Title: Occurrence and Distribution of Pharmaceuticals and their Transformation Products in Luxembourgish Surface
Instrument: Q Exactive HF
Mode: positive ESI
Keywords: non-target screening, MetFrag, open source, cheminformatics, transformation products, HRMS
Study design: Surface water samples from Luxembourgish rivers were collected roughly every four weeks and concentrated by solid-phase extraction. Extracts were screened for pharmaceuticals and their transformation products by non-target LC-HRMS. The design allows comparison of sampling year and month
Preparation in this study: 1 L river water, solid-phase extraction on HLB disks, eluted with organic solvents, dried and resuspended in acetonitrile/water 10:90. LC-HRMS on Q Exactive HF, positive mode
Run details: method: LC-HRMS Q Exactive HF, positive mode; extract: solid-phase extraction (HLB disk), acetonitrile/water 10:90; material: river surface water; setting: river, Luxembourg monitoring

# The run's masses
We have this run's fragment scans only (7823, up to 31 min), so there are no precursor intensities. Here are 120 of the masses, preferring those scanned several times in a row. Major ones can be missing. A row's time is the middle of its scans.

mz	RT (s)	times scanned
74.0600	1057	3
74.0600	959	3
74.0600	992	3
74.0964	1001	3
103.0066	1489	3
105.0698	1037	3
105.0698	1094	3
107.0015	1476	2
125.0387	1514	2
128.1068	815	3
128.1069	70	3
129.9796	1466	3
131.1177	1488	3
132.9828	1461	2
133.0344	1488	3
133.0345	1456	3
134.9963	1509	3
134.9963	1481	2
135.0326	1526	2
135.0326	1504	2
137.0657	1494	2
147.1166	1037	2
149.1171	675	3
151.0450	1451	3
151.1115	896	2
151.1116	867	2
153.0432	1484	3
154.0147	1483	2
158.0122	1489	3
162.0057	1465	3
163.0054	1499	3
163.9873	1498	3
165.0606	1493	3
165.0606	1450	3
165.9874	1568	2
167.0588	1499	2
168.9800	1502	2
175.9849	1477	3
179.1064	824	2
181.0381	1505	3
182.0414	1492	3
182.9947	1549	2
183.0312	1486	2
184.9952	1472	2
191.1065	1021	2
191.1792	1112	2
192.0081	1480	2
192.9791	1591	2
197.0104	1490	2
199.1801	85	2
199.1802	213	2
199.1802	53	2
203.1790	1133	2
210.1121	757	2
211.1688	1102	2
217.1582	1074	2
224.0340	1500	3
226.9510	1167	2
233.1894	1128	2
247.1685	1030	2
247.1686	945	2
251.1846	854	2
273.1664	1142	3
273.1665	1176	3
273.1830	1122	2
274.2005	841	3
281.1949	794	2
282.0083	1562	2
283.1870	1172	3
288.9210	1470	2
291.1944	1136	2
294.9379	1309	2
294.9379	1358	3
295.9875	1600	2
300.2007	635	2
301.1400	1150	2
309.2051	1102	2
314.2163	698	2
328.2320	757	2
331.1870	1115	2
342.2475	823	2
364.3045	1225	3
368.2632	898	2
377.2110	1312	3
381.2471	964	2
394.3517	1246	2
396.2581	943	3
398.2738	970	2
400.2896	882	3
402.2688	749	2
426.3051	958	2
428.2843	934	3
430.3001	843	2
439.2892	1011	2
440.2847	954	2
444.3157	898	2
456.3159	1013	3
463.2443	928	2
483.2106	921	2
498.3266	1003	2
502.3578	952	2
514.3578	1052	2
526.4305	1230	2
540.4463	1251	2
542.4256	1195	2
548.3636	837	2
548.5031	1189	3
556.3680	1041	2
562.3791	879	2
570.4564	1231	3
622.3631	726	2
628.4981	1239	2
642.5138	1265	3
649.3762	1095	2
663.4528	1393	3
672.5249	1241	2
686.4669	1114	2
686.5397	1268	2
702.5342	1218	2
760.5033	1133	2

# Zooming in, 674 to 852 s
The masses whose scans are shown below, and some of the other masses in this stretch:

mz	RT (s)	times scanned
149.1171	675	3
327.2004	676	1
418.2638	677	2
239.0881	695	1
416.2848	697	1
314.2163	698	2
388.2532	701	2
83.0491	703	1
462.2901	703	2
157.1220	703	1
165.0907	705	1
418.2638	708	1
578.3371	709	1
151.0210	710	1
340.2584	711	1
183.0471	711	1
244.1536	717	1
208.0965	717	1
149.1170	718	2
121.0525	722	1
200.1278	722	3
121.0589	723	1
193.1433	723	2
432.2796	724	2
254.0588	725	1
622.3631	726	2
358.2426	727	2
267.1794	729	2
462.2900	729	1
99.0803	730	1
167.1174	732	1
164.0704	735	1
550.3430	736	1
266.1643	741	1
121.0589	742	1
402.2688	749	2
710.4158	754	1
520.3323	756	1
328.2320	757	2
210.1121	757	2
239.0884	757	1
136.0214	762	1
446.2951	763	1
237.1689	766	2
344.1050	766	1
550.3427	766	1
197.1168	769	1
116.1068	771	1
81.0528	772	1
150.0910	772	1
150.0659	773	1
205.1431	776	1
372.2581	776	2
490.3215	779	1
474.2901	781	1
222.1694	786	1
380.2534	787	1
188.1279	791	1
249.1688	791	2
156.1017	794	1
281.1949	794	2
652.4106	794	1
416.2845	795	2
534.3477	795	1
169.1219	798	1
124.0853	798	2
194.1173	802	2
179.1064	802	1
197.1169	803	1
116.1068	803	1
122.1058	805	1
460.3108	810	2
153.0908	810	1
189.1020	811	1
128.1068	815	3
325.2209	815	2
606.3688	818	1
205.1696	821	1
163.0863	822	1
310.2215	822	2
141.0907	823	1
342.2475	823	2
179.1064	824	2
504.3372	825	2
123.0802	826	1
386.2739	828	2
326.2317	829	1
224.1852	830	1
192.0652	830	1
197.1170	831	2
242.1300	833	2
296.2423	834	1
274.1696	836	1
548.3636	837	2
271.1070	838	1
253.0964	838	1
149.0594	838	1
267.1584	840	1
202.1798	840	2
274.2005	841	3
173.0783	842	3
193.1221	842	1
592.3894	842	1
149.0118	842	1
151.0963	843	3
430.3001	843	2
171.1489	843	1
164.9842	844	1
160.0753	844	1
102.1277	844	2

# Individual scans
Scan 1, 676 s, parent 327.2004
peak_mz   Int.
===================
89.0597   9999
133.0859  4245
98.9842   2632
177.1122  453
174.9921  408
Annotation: [M+H]+ of C14H30O8, probably heptaethylene glycol, OCCOCCOCCOCCOCCOCCOCCO. Estimated probability 0.82. Class: Organooxygen compounds.
Annotated peaks: 177.1122 C8H17O4+ (*CCOCCOCCOCCO); 133.0859 C6H13O3+ (*CCOCCOCCO); 89.0597 C4H9O2+ (*CCOCCO)
Structure candidates for C14H30O8 [M+H]+, most likely first: 0.82 heptaethylene glycol, OCCOCCOCCOCCOCCOCCOCCO; 0.18 other

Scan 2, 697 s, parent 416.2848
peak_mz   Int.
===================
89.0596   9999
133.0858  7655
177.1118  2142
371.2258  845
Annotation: C18H42NO9+; most likely C18H38O9 as [M+NH4]+. No structure assigned. Estimated probability 0.82. Class: Organooxygen compounds.
Annotated peaks: 371.2258 C16H35O9+ (loss of C2H7N); 177.1118 C8H17O4+; 133.0858 C6H13O3+; 89.0596 C4H9O2+
Structure candidates for C18H38O9 [M+NH4]+, most likely first: 0.41 3,6,9,12,15,18,21,24-octaoxahexacosan-1-ol, CCOCCOCCOCCOCCOCCOCCOCCOCCO; 0.59 other

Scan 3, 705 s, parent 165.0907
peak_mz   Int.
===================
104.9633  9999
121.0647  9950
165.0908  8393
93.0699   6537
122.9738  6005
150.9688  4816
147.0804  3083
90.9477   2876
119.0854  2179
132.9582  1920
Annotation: Ion formula C10H13O2+; adduct and structure open.

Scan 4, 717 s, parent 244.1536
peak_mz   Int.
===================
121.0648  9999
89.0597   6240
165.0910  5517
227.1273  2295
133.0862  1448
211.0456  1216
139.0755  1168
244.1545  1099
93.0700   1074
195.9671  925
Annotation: Tentatively 2-[2-(2-phenoxyethoxy)ethoxy]ethanol, OCCOCCOCCOc1ccccc1 (C12H18O4, [M+NH4]+). Estimated probability 0.61. Class: Phenol ethers.
Annotated peaks: 244.1545 C12H22NO4+ (precursor); 227.1273 C12H19O4+ (loss of NH3); 165.0910 C10H13O2+; 139.0755 C8H11O2+ (loss of C4H11NO2); 133.0862 C6H13O3+ (loss of C6H9NO); 121.0648 C8H9O+; 93.0700 C7H9+ (loss of C5H13NO4); 89.0597 C4H9O2+ (loss of C8H13NO2)
Structure candidates for C12H18O4 [M+NH4]+, most likely first: 0.61 2-[2-(2-phenoxyethoxy)ethoxy]ethanol, OCCOCCOCCOc1ccccc1; 0.39 other

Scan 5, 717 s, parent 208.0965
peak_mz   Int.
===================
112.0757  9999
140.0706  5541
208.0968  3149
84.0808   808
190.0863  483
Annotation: [M+H]+ of C11H13NO3, probably 1-[2-(furan-2-yl)-2-oxoethyl]piperidin-2-one, O=C(CN1CCCCC1=O)c1ccco1. Estimated probability 0.78. Class: Organooxygen compounds.
Annotated peaks: 208.0968 C11H14NO3+ (precursor); 190.0863 C11H12NO2+ (loss of H2O); 140.0706 C7H10NO2+ (*C(=O)CN1CCCCC1=O); 112.0757 C6H10NO+ (*CN1CCCCC1=O); 84.0808 C5H10N+ tetrahydropyridinium (piperidine type)
Structure candidates for C11H13NO3 [M+H]+, most likely first: 0.78 1-[2-(furan-2-yl)-2-oxoethyl]piperidin-2-one, O=C(CN1CCCCC1=O)c1ccco1; 0.22 other

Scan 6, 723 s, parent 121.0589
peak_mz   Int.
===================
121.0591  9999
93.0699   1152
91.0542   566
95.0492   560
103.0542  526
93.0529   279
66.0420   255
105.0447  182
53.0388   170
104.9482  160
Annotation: Best ion formula, uncertain: C6H6N3+. What was isolated is the M+1 isotope of that ion.

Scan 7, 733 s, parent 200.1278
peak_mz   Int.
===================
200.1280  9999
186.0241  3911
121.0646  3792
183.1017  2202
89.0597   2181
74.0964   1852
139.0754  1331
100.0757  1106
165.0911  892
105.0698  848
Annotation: Ion formula C10H18NO3+; adduct and structure open. Estimated probability 0.99. Class: Phenol ethers.
Annotated peaks: 200.1280 C10H18NO3+ (precursor); 183.1017 C10H15O3+ (loss of NH3); 165.0911 C10H13O2+ (loss of H2O + NH3); 139.0754 C8H11O2+ (loss of C2H7NO); 121.0646 C8H9O+; 105.0698 C8H9+; 89.0597 C4H9O2+ (loss of C6H9NO)

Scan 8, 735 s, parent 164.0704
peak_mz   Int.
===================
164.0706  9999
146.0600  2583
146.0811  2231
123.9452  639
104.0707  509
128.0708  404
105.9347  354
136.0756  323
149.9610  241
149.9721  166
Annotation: Best ion formula, uncertain: C9H10NO2+.

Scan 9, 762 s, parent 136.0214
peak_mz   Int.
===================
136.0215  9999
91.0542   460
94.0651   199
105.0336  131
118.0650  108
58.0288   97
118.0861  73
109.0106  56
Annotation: Best ion formula, uncertain: C7H6NS+.

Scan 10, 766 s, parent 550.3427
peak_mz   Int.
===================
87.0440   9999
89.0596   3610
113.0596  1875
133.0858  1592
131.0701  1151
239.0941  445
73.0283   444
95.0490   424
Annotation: C23H52NO13+; most likely C23H48O13 as [M+NH4]+. No structure assigned. Estimated probability 0.74.
Annotated peaks: 133.0858 C6H13O3+; 131.0701 C6H11O3+; 113.0596 C6H9O2+; 95.0490 C6H7O+; 89.0596 C4H9O2+; 87.0440 C4H7O2+; 73.0283 C3H5O2+
Structure candidates for C23H48O13 [M+NH4]+, most likely first: 0.18 COC(O)COCCOCCOCCOCCOCCOCCOCCOCCOCCOCCO; 0.04 OCCOCCOCCOCC(COCCOCCO)(COCCOCCO)COCCOCCO; 0.78 other

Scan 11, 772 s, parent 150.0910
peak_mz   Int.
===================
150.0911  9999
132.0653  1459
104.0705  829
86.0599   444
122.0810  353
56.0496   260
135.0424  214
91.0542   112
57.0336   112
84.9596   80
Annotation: Ion formula C9H12NO+; adduct and structure open. A better scan would help confirm this.

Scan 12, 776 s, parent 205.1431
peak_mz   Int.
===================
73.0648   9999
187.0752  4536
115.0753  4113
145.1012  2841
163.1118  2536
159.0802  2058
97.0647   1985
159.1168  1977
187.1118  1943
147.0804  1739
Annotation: Ion formula C10H21O4+; adduct and structure open.

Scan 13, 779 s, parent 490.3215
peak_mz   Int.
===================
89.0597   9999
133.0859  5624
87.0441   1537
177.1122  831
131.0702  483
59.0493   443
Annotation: [M+NH4]+ of C21H44O11, probably COCCOCCOCCOCCOCCOCCOCCOCCOCCOCCO. Estimated probability 0.72. Class: Organooxygen compounds.
Annotated peaks: 177.1122 C8H17O4+; 133.0859 C6H13O3+; 131.0702 C6H11O3+; 89.0597 C4H9O2+; 87.0441 C4H7O2+; 59.0493 C3H7O+
Structure candidates for C21H44O11 [M+NH4]+, most likely first: 0.72 COCCOCCOCCOCCOCCOCCOCCOCCOCCOCCO; 0.28 other

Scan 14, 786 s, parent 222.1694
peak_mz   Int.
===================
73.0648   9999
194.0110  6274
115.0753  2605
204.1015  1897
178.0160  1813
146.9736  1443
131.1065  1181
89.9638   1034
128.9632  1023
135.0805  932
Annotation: Best ion formula, uncertain: C10H24NO4+. Another ion of the same compound would help confirm this. Estimated probability 0.72.
Annotated peaks: 131.1065 C7H15O2+ (loss of C3H9NO2); 115.0753 C6H11O2+; 73.0648 C4H9O+ (loss of C6H15NO3)

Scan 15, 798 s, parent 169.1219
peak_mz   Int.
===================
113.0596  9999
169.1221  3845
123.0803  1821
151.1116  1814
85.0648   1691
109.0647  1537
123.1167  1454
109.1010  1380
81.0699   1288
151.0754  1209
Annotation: C10H17O2+; most likely C10H16O2 as [M+H]+. No structure assigned. Estimated probability 0.87.
Annotated peaks: 169.1221 C10H17O2+ (precursor); 151.1116 C10H15O+ (loss of H2O); 123.1167 C9H15+ (loss of CH2O2); 123.0803 C8H11O+ (loss of C2H6O); 113.0596 C6H9O2+ (loss of C4H8); 109.1010 C8H13+ (loss of C2H4O2); 109.0647 C7H9O+ (loss of C3H8O); 85.0648 C5H9O+ (loss of C5H8O); 81.0699 C6H9+ (loss of C4H8O2)

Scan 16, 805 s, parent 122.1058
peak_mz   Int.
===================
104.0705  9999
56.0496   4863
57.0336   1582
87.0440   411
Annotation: No formula scored well. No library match.

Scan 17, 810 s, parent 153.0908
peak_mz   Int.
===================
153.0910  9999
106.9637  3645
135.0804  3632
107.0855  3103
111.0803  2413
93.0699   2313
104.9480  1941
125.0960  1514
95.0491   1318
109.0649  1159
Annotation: Ion formula C9H13O2+; adduct and structure open. Estimated probability 0.96.
Annotated peaks: 153.0910 C9H13O2+ (precursor); 135.0804 C9H11O+ (loss of H2O); 125.0960 C8H13O+ (loss of CO); 111.0803 C7H11O+ (loss of C2H2O); 109.0649 C7H9O+ (loss of C2H4O); 107.0855 C8H11+ (loss of CH2O2); 95.0491 C6H7O+ (loss of C3H6O); 93.0699 C7H9+ (loss of C2H4O2)

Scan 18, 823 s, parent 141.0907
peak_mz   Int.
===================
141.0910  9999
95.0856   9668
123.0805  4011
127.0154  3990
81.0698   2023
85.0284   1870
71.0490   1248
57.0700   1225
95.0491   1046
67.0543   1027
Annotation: Ion formula C8H13O2+; adduct and structure open. Estimated probability 1.00.
Annotated peaks: 141.0910 C8H13O2+ (precursor); 123.0805 C8H11O+ (loss of H2O); 95.0856 C7H11+ (loss of CH2O2); 95.0491 C6H7O+ (loss of C2H6O); 85.0284 C4H5O2+ (loss of C4H8); 81.0698 C6H9+ (loss of C2H4O2); 71.0490 C4H7O+ (loss of C4H6O); 67.0543 C5H7+ (loss of C3H6O2); 57.0700 C4H9+ (loss of C4H4O2)
Structure candidates for C8H14O3 [M+H-H2O]+, most likely first: 0.10 4-keto-n-caprylic acid, CCCCC(=O)CCC(=O)O; 0.90 other

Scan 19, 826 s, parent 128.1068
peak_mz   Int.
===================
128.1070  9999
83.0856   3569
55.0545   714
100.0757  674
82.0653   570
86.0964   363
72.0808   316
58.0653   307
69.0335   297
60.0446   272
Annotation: Tentatively N-Cyclohexylformamide, O=CNC1CCCCC1 (C7H13NO, [M+H]+). Estimated probability 0.59.
Annotated peaks: 128.1070 C7H14NO+ (precursor); 100.0757 C5H10NO+ (loss of C2H4); 86.0964 C5H12N+ (loss of C2H2O); 83.0856 C6H11+ (loss of CH3NO); 82.0653 C5H8N+ (loss of C2H6O); 72.0808 C4H10N+ (loss of C3H4O); 69.0335 C4H5O+ (loss of C3H9N); 60.0446 C2H6NO+ (loss of C5H8); 58.0653 C3H8N+ (loss of C4H6O); 55.0545 C4H7+ (loss of C3H7NO)
Structure candidates for C7H13NO [M+H]+, most likely first: 0.59 N-Cyclohexylformamide, O=CNC1CCCCC1; 0.41 other

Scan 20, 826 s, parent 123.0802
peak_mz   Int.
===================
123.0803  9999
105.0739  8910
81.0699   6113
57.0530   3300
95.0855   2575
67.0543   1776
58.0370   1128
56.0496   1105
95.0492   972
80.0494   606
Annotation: Precursor loses CO to 95.0855, C2H4 to 95.0492, C2H2O to 81.0699. Low-mass fragments fit 95.0855 C7H11+, 95.0492 C6H7O+, 81.0699 C6H9+, 80.0494 C5H6N+, 67.0543 C5H7+, 56.0496 C3H6N+. No formula scored well. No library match.

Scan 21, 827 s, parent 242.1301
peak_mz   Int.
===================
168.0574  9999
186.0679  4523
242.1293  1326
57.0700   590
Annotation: [M+H]+ of C13H20ClNO: threo-Dihydrobupropion, CC(NC(C)(C)C)C(O)c1cccc(Cl)c1. Estimated probability 0.97. Class: Benzene and substituted derivatives.
Annotated peaks: 242.1293 C13H21ClNO+ (precursor); 186.0679 C9H13ClNO+ (*NC(C)C(O)c1cccc(Cl)c1); 168.0574 C9H11ClN+ (loss of C4H10O); 57.0700 C4H9+ (*C(C)(C)C)
Structure candidates for C13H20ClNO [M+H]+, most likely first: 0.97 threo-Dihydrobupropion, CC(NC(C)(C)C)C(O)c1cccc(Cl)c1; 0.03 other

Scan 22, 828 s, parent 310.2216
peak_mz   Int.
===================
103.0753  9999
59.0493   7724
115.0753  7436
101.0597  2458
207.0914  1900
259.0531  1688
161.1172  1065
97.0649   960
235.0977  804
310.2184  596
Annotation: C14H32NO6+; most likely C14H28O6 as [M+NH4]+. No structure assigned. Estimated probability 0.94. Class: Organooxygen compounds.
Annotated peaks: 161.1172 C8H17O3+ (loss of C6H15NO3); 115.0753 C6H11O2+; 103.0753 C5H11O2+; 101.0597 C5H9O2+; 97.0649 C6H9O+; 59.0493 C3H7O+

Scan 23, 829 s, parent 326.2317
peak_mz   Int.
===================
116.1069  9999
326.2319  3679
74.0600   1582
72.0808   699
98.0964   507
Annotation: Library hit: Bisoprolol; C18H31NO4; [M+H]+; CC(C)NCC(O)COc1ccc(COCCOC(C)C)cc1. Compound class: Benzenoids > Benzene and substituted derivatives.
Annotated peaks: 326.2319 C18H32NO4+ (precursor); 116.1069 C6H14NO+ (*CC(O)CNC(C)C); 98.0964 C6H12N+; 74.0600 C3H8NO+; 72.0808 C4H10N+ (*CNC(C)C)

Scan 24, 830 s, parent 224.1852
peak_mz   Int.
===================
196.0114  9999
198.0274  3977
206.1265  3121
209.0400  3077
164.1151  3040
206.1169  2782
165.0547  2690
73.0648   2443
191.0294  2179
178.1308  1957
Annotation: Best ion formula, uncertain: C10H26NO4+. Another ion of the same compound would help confirm this.

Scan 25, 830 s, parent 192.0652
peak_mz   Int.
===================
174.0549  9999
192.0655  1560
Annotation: C10H10NO3+; most likely C10H9NO3 as [M+H]+. No structure assigned. Estimated probability 0.88.
Annotated peaks: 192.0655 C10H10NO3+ (precursor); 174.0549 C10H8NO2+ (loss of H2O)

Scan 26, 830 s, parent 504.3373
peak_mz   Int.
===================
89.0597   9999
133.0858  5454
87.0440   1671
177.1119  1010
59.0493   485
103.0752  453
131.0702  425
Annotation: C22H50NO11+; most likely C22H46O11 as [M+NH4]+. No structure assigned. Estimated probability 0.91. Class: Organooxygen compounds.
Annotated peaks: 177.1119 C8H17O4+; 133.0858 C6H13O3+; 131.0702 C6H11O3+; 103.0752 C5H11O2+; 89.0597 C4H9O2+; 87.0440 C4H7O2+; 59.0493 C3H7O+
Structure candidates for C22H46O11 [M+NH4]+, most likely first: 0.61 CCOCCOCCOCCOCCOCCOCCOCCOCCOCCOCCO; 0.03 OCCOCCOCCOCCOCCCCOCCOCCOCCOCCOCCO; 0.36 other

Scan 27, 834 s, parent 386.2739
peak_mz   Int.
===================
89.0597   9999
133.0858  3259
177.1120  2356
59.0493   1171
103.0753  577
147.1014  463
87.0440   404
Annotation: C17H40NO8+; most likely C17H36O8 as [M+NH4]+. No structure assigned. Estimated probability 0.98. Class: Organooxygen compounds.
Annotated peaks: 177.1120 C8H17O4+; 147.1014 C7H15O3+; 133.0858 C6H13O3+; 103.0753 C5H11O2+; 89.0597 C4H9O2+; 87.0440 C4H7O2+; 59.0493 C3H7O+
Structure candidates for C17H36O8 [M+NH4]+, most likely first: 0.07 CC(O)COC(C)COC(C)COCCOCCOCCOCCO (in silico); 0.06 CC(CO)OCC(C)OCC(C)OCCOCCOCCOCCO (in silico); 0.87 other

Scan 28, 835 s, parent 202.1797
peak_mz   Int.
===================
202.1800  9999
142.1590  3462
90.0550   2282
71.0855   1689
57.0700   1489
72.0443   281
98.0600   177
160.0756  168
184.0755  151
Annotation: C11H24NO2+; most likely C11H23NO2 as [M+H]+. No structure assigned. Estimated probability 0.99. Class: Carboxylic acids and derivatives.
Annotated peaks: 202.1800 C11H24NO2+ (precursor); 142.1590 C9H20N+ (loss of C2H4O2); 98.0600 C5H8NO+; 90.0550 C3H8NO2+ (loss of C8H16); 72.0443 C3H6NO+ (loss of C8H18O); 71.0855 C5H11+ (loss of C6H13NO2); 57.0700 C4H9+ (loss of C7H15NO2)

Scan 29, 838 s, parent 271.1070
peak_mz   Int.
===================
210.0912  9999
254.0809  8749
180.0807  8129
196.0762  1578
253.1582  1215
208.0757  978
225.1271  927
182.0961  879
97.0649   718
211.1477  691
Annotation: C15H15N2O3+; most likely C15H14N2O3 as [M+H]+. No structure assigned. Estimated probability 0.88.
Annotated peaks: 254.0809 C15H12NO3+ (loss of NH3); 210.0912 C14H12NO+ (loss of CH3NO2); 208.0757 C14H10NO+ (loss of CH5NO2); 196.0762 C13H10NO+ (loss of C2H5NO2); 182.0961 C13H12N+ (loss of C2H3NO3); 180.0807 C13H10N+ (loss of C2H5NO3); 97.0649 C6H9O+ (loss of C9H6N2O2)
Structure candidates for C15H14N2O3 [M+H]+, most likely first: 0.37 10,11-Dihydro-10,11-dihydroxycarbamazepine, NC(=O)N1c2ccccc2C(O)C(O)c2ccccc21; 0.63 other

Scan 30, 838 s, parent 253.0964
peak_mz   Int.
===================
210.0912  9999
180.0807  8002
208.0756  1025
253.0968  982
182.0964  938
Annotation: Elutes with scan 29, and the two masses fit one molecule, C15H14N2O3, as [M+H]+ there and [M+H-H2O]+ here. From this scan alone: Tentatively Oxcarbazepine, NC(=O)N1c2ccccc2CC(=O)c2ccccc21 (C15H12N2O2, [M+H]+). Estimated probability 0.60. Class: Benzazepines.
Annotated peaks: 253.0968 C15H13N2O2+ (precursor); 210.0912 C14H12NO+ (loss of HNCO); 208.0756 C14H10NO+ (loss of CH3NO); 182.0964 C13H12N+ (loss of C2HNO2); 180.0807 C13H10N+ (loss of C2H3NO2)
Structure candidates for C15H12N2O2 [M+H]+, most likely first: 0.60 Oxcarbazepine, NC(=O)N1c2ccccc2CC(=O)c2ccccc21; 0.19 Carbamazepine-10,11-epoxide, NC(=O)N1c2ccccc2C2OC2c2ccccc21; 0.21 other

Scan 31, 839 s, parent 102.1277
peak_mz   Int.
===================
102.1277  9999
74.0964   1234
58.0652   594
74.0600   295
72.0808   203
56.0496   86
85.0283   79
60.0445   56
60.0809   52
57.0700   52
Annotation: [M+H]+ of C6H15N, probably Triethylamine, CCN(CC)CC. Estimated probability 0.76. Class: Organonitrogen compounds.
Annotated peaks: 102.1277 C6H16N+ (precursor); 74.0964 C4H12N+ (loss of C2H4); 72.0808 C4H10N+ (loss of C2H6); 60.0809 C3H10N+ (loss of C3H6); 58.0652 C3H8N+ (loss of C3H8); 57.0700 C4H9+ (loss of C2H7N)
Structure candidates for C6H15N [M+H]+, most likely first: 0.76 Triethylamine, CCN(CC)CC; 0.24 other

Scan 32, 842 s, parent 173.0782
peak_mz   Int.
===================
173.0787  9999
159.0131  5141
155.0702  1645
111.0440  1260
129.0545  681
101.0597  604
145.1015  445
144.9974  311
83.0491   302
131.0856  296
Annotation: Best ion formula, uncertain: C6H14NaO4+. The call may need more than this one scan.

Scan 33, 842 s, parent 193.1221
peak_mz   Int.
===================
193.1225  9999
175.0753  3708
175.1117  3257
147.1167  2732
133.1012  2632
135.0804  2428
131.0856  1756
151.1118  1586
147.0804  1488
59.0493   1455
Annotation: Ion formula C12H17O2+; adduct and structure open. Estimated probability 1.00.
Annotated peaks: 193.1225 C12H17O2+ (precursor); 175.1117 C12H15O+ (loss of H2O); 151.1118 C10H15O+ (loss of C2H2O); 147.1167 C11H15+ (loss of CH2O2); 147.0804 C10H11O+ (loss of C2H6O); 135.0804 C9H11O+ (loss of C3H6O); 133.1012 C10H13+ (loss of C2H4O2); 131.0856 C10H11+ (loss of C2H6O2); 59.0493 C3H7O+ (loss of C9H10O)

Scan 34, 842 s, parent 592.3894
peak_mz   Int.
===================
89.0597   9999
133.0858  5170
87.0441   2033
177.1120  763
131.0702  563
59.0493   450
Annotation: C26H58NO13+; most likely C26H54O13 as [M+NH4]+. No structure assigned. Estimated probability 0.75. Class: Organooxygen compounds.
Annotated peaks: 177.1120 C8H17O4+; 133.0858 C6H13O3+; 131.0702 C6H11O3+; 89.0597 C4H9O2+; 87.0441 C4H7O2+; 59.0493 C3H7O+
Structure candidates for C26H54O13 [M+NH4]+, most likely first: 0.43 CCOCCOCCOCCOCCOCCOCCOCCOCCOCCOCCOCCOCCO; 0.05 OCCOCCOCCOCCOCCOCCCCOCCOCCOCCOCCOCCOCCO; 0.52 other

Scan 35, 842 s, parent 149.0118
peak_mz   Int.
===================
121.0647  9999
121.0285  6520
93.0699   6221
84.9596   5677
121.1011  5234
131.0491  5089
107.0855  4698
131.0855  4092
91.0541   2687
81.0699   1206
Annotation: No formula scored well. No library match.

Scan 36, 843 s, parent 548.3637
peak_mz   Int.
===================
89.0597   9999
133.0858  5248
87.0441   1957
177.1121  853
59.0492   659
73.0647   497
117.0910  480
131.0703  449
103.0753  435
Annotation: C24H54NO12+; most likely C24H50O12 as [M+NH4]+. No structure assigned. Estimated probability 0.93. Class: Organooxygen compounds.
Annotated peaks: 177.1121 C8H17O4+; 133.0858 C6H13O3+; 131.0703 C6H11O3+; 117.0910 C6H13O2+; 103.0753 C5H11O2+; 89.0597 C4H9O2+; 87.0441 C4H7O2+; 73.0647 C4H9O+; 59.0492 C3H7O+
Structure candidates for C24H50O12 [M+NH4]+, most likely first: 0.13 CCOCCOCCOCCOCCOCCOCCOCCOCCOCCOCCOCCO (in silico); 0.87 other

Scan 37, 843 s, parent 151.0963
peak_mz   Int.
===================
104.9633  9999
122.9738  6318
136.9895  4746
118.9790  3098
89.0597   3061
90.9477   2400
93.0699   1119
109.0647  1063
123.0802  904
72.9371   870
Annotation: C6H15O4+; most likely C6H14O4 as [M+H]+. No structure assigned. Some main peaks are unassigned, so the spectrum may be mixed.

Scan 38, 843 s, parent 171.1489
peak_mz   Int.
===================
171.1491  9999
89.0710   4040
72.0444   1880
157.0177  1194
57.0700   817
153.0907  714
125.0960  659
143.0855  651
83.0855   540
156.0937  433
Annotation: [M+H]+ of C9H18N2O; a weak lead is 3-Cyclohexyl-1,1-dimethylurea, CN(C)C(=O)NC1CCCCC1 or something close to it. Estimated probability 0.56.
Annotated peaks: 171.1491 C9H19N2O+ (precursor); 125.0960 C8H13O+ (loss of CH6N2); 89.0710 C3H9N2O+ (loss of C6H10); 83.0855 C6H11+ (loss of C3H8N2O); 72.0444 C3H6NO+ (loss of C6H13N); 57.0700 C4H9+ (loss of C5H10N2O)
Structure candidates for C9H18N2O [M+H]+, most likely first: 0.29 3-Cyclohexyl-1,1-dimethylurea, CN(C)C(=O)NC1CCCCC1; 0.71 other

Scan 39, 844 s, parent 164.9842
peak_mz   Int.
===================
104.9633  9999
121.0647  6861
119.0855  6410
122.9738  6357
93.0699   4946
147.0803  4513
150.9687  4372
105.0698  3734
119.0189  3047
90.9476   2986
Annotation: Reads as iron adduct ion (FeC3H9O4+). A better scan would help confirm this. Estimated probability 0.95.

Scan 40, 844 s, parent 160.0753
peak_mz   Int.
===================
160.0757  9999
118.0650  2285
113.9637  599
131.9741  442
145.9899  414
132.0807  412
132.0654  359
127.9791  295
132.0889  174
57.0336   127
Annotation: C10H10NO+; most likely C10H9NO as [M+H]+. No structure assigned. Estimated probability 0.91.
Annotated peaks: 160.0757 C10H10NO+ (precursor); 132.0807 C9H10N+ (loss of CO); 118.0650 C8H8N+ (loss of C2H2O); 57.0336 C3H5O+ (loss of C7H5N)
Structure candidates for C10H9NO [M+H]+, most likely first: 0.16 3-Acetylindole, CC(=O)c1c[nH]c2ccccc12; 0.07 Indole-3-acetaldehyde, O=CCc1c[nH]c2ccccc12; 0.77 other

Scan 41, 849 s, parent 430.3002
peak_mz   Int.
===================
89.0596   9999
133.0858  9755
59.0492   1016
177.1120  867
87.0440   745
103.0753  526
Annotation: C19H44NO9+; most likely C19H40O9 as [M+NH4]+. No structure assigned. Estimated probability 0.95. Class: Organooxygen compounds.
Annotated peaks: 177.1120 C8H17O4+; 133.0858 C6H13O3+; 103.0753 C5H11O2+; 89.0596 C4H9O2+; 87.0440 C4H7O2+; 59.0492 C3H7O+

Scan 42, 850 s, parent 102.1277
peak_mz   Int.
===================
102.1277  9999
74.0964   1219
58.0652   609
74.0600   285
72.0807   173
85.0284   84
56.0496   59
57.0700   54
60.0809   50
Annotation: [M+H]+ of C6H15N, probably Triethylamine, CCN(CC)CC. Estimated probability 0.76. Class: Organonitrogen compounds.
Annotated peaks: 102.1277 C6H16N+ (precursor); 74.0964 C4H12N+ (loss of C2H4); 72.0807 C4H10N+ (loss of C2H6); 60.0809 C3H10N+ (loss of C3H6); 58.0652 C3H8N+ (loss of C3H8); 57.0700 C4H9+ (loss of C2H7N)
Structure candidates for C6H15N [M+H]+, most likely first: 0.76 Triethylamine, CCN(CC)CC; 0.24 other

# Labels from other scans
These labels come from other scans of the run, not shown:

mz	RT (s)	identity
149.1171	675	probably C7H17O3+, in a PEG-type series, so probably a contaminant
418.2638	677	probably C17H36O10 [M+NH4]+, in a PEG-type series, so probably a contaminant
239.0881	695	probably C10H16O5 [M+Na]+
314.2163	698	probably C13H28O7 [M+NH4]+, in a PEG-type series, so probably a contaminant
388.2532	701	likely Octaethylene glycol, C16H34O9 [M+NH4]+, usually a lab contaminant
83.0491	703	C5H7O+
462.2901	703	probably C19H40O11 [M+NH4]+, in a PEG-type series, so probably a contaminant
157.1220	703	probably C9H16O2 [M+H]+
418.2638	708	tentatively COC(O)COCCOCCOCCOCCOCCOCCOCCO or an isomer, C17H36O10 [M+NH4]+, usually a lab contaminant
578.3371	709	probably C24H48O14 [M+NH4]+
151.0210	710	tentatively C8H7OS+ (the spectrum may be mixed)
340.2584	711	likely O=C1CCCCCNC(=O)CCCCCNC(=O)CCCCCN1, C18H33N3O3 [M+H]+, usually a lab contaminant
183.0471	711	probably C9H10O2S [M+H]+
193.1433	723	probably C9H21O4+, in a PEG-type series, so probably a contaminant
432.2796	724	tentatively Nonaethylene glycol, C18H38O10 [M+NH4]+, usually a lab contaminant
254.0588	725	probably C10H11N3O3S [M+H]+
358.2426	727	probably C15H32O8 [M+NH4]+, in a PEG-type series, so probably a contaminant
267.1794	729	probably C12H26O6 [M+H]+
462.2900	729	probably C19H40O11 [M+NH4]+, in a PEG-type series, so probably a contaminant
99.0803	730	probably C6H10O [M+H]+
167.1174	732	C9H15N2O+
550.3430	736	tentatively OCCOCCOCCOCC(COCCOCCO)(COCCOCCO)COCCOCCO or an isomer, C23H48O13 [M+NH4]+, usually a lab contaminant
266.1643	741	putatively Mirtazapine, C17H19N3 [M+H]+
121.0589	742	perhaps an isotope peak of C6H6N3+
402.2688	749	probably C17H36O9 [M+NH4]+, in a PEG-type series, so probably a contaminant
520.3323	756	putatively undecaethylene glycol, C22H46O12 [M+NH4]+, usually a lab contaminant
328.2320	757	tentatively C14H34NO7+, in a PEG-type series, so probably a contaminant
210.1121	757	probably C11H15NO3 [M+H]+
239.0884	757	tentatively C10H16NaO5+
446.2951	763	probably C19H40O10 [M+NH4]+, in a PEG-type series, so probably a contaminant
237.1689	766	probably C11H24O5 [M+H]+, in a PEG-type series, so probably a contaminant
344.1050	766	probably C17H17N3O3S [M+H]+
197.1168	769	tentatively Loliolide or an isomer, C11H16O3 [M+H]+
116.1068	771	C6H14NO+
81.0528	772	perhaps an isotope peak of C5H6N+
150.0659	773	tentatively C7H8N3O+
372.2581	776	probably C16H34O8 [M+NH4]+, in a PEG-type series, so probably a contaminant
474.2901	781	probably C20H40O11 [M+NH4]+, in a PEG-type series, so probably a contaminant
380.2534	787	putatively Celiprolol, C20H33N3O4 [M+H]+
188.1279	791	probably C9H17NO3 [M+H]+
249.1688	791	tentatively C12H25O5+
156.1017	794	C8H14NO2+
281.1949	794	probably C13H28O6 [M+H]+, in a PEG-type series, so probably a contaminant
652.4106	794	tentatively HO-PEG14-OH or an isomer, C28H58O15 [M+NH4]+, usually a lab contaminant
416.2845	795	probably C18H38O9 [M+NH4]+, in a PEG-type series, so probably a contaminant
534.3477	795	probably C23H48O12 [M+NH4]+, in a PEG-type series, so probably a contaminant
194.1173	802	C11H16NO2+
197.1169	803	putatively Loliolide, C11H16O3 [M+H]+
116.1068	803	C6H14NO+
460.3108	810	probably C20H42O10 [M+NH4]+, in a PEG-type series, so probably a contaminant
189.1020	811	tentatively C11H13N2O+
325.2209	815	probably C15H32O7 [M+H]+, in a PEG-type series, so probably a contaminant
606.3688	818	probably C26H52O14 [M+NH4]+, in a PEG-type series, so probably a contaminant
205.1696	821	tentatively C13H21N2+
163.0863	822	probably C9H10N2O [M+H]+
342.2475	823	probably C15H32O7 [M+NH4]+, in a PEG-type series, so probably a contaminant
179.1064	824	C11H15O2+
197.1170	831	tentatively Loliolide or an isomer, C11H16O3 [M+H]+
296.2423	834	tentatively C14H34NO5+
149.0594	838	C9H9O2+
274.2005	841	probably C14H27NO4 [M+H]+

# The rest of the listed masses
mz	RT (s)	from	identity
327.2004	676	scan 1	likely heptaethylene glycol, C14H30O8 [M+H]+, usually a lab contaminant
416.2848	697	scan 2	probably C18H38O9 [M+NH4]+
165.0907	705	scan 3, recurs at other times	probably C10H13O2+ (perhaps background, or a peak's tail)
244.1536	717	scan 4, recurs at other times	tentatively 2-[2-(2-phenoxyethoxy)ethoxy]ethanol, C12H18O4 [M+NH4]+, usually a lab contaminant (perhaps background, or a peak's tail)
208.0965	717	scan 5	likely 1-[2-(furan-2-yl)-2-oxoethyl]piperidin-2-one, C11H13NO3 [M+H]+
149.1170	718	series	probably a PEG-type polymer or detergent, in a series with steps of C2H4O
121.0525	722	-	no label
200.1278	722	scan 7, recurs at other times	C10H18NO3+ (perhaps background, or a peak's tail)
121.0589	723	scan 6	perhaps an isotope peak of C6H6N3+
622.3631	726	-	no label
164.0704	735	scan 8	tentatively C9H10NO2+
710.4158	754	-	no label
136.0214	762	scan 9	tentatively C7H6NS+
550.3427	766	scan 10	probably C23H48O13 [M+NH4]+, in a PEG-type series, so probably a contaminant
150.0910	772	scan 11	probably C9H12NO+
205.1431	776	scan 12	probably C10H21O4+
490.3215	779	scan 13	likely COCCOCCOCCOCCOCCOCCOCCOCCOCCOCCO, C21H44O11 [M+NH4]+, usually a lab contaminant
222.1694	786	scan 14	tentatively C10H24NO4+
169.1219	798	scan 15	probably C10H16O2 [M+H]+
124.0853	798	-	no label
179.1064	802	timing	probably [M+H-H2O]+ of the molecule that gives 197.1169 (putatively Loliolide)
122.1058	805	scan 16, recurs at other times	no label (perhaps background, or a peak's tail)
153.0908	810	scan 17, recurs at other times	C9H13O2+ (perhaps background, or a peak's tail)
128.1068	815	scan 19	tentatively N-Cyclohexylformamide, C7H13NO [M+H]+
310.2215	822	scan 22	probably C14H28O6 [M+NH4]+
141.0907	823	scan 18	C8H13O2+
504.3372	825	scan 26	probably C22H46O11 [M+NH4]+, in a PEG-type series, so probably a contaminant
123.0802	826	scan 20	no label
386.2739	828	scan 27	probably C17H36O8 [M+NH4]+, in a PEG-type series, so probably a contaminant
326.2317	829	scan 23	putatively Bisoprolol, C18H31NO4 [M+H]+
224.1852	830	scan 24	tentatively C10H26NO4+, in a PEG-type series, so probably a contaminant
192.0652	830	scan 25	probably C10H9NO3 [M+H]+
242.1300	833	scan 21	threo-Dihydrobupropion, C13H20ClNO [M+H]+
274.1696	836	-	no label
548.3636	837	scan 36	probably C24H50O12 [M+NH4]+, in a PEG-type series, so probably a contaminant
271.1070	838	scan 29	probably C15H14N2O3 [M+H]+
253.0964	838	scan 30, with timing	tentatively Oxcarbazepine, C15H12N2O2 [M+H]+, though it may just be [M+H-H2O]+ of the molecule that gives 271.1070 (C15H14N2O3)
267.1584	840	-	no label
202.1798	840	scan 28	probably C11H23NO2 [M+H]+
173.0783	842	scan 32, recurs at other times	tentatively C6H14NaO4+ (perhaps background, or a peak's tail)
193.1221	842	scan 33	C12H17O2+
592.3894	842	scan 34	probably C26H54O13 [M+NH4]+, in a PEG-type series, so probably a contaminant
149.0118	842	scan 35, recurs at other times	no label (perhaps background, or a peak's tail)
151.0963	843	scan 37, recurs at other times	probably C6H14O4 [M+H]+ (the spectrum may be mixed) (perhaps background, or a peak's tail)
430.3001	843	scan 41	probably C19H40O9 [M+NH4]+, in a PEG-type series, so probably a contaminant
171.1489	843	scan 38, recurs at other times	tentatively 3-Cyclohexyl-1,1-dimethylurea or an isomer, C9H18N2O [M+H]+ (perhaps background, or a peak's tail)
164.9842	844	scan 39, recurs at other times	probably an iron adduct ion (perhaps background, or a peak's tail)
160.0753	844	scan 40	probably C10H9NO [M+H]+
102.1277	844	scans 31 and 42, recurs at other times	likely Triethylamine, C6H15N [M+H]+, usually a lab contaminant (perhaps background, or a peak's tail)

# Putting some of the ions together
- At 803 s, 2 masses probably come from one molecule, putatively Loliolide (C11H16O3): 197.1169 [M+H]+ and 179.1064 [M+H-H2O]+.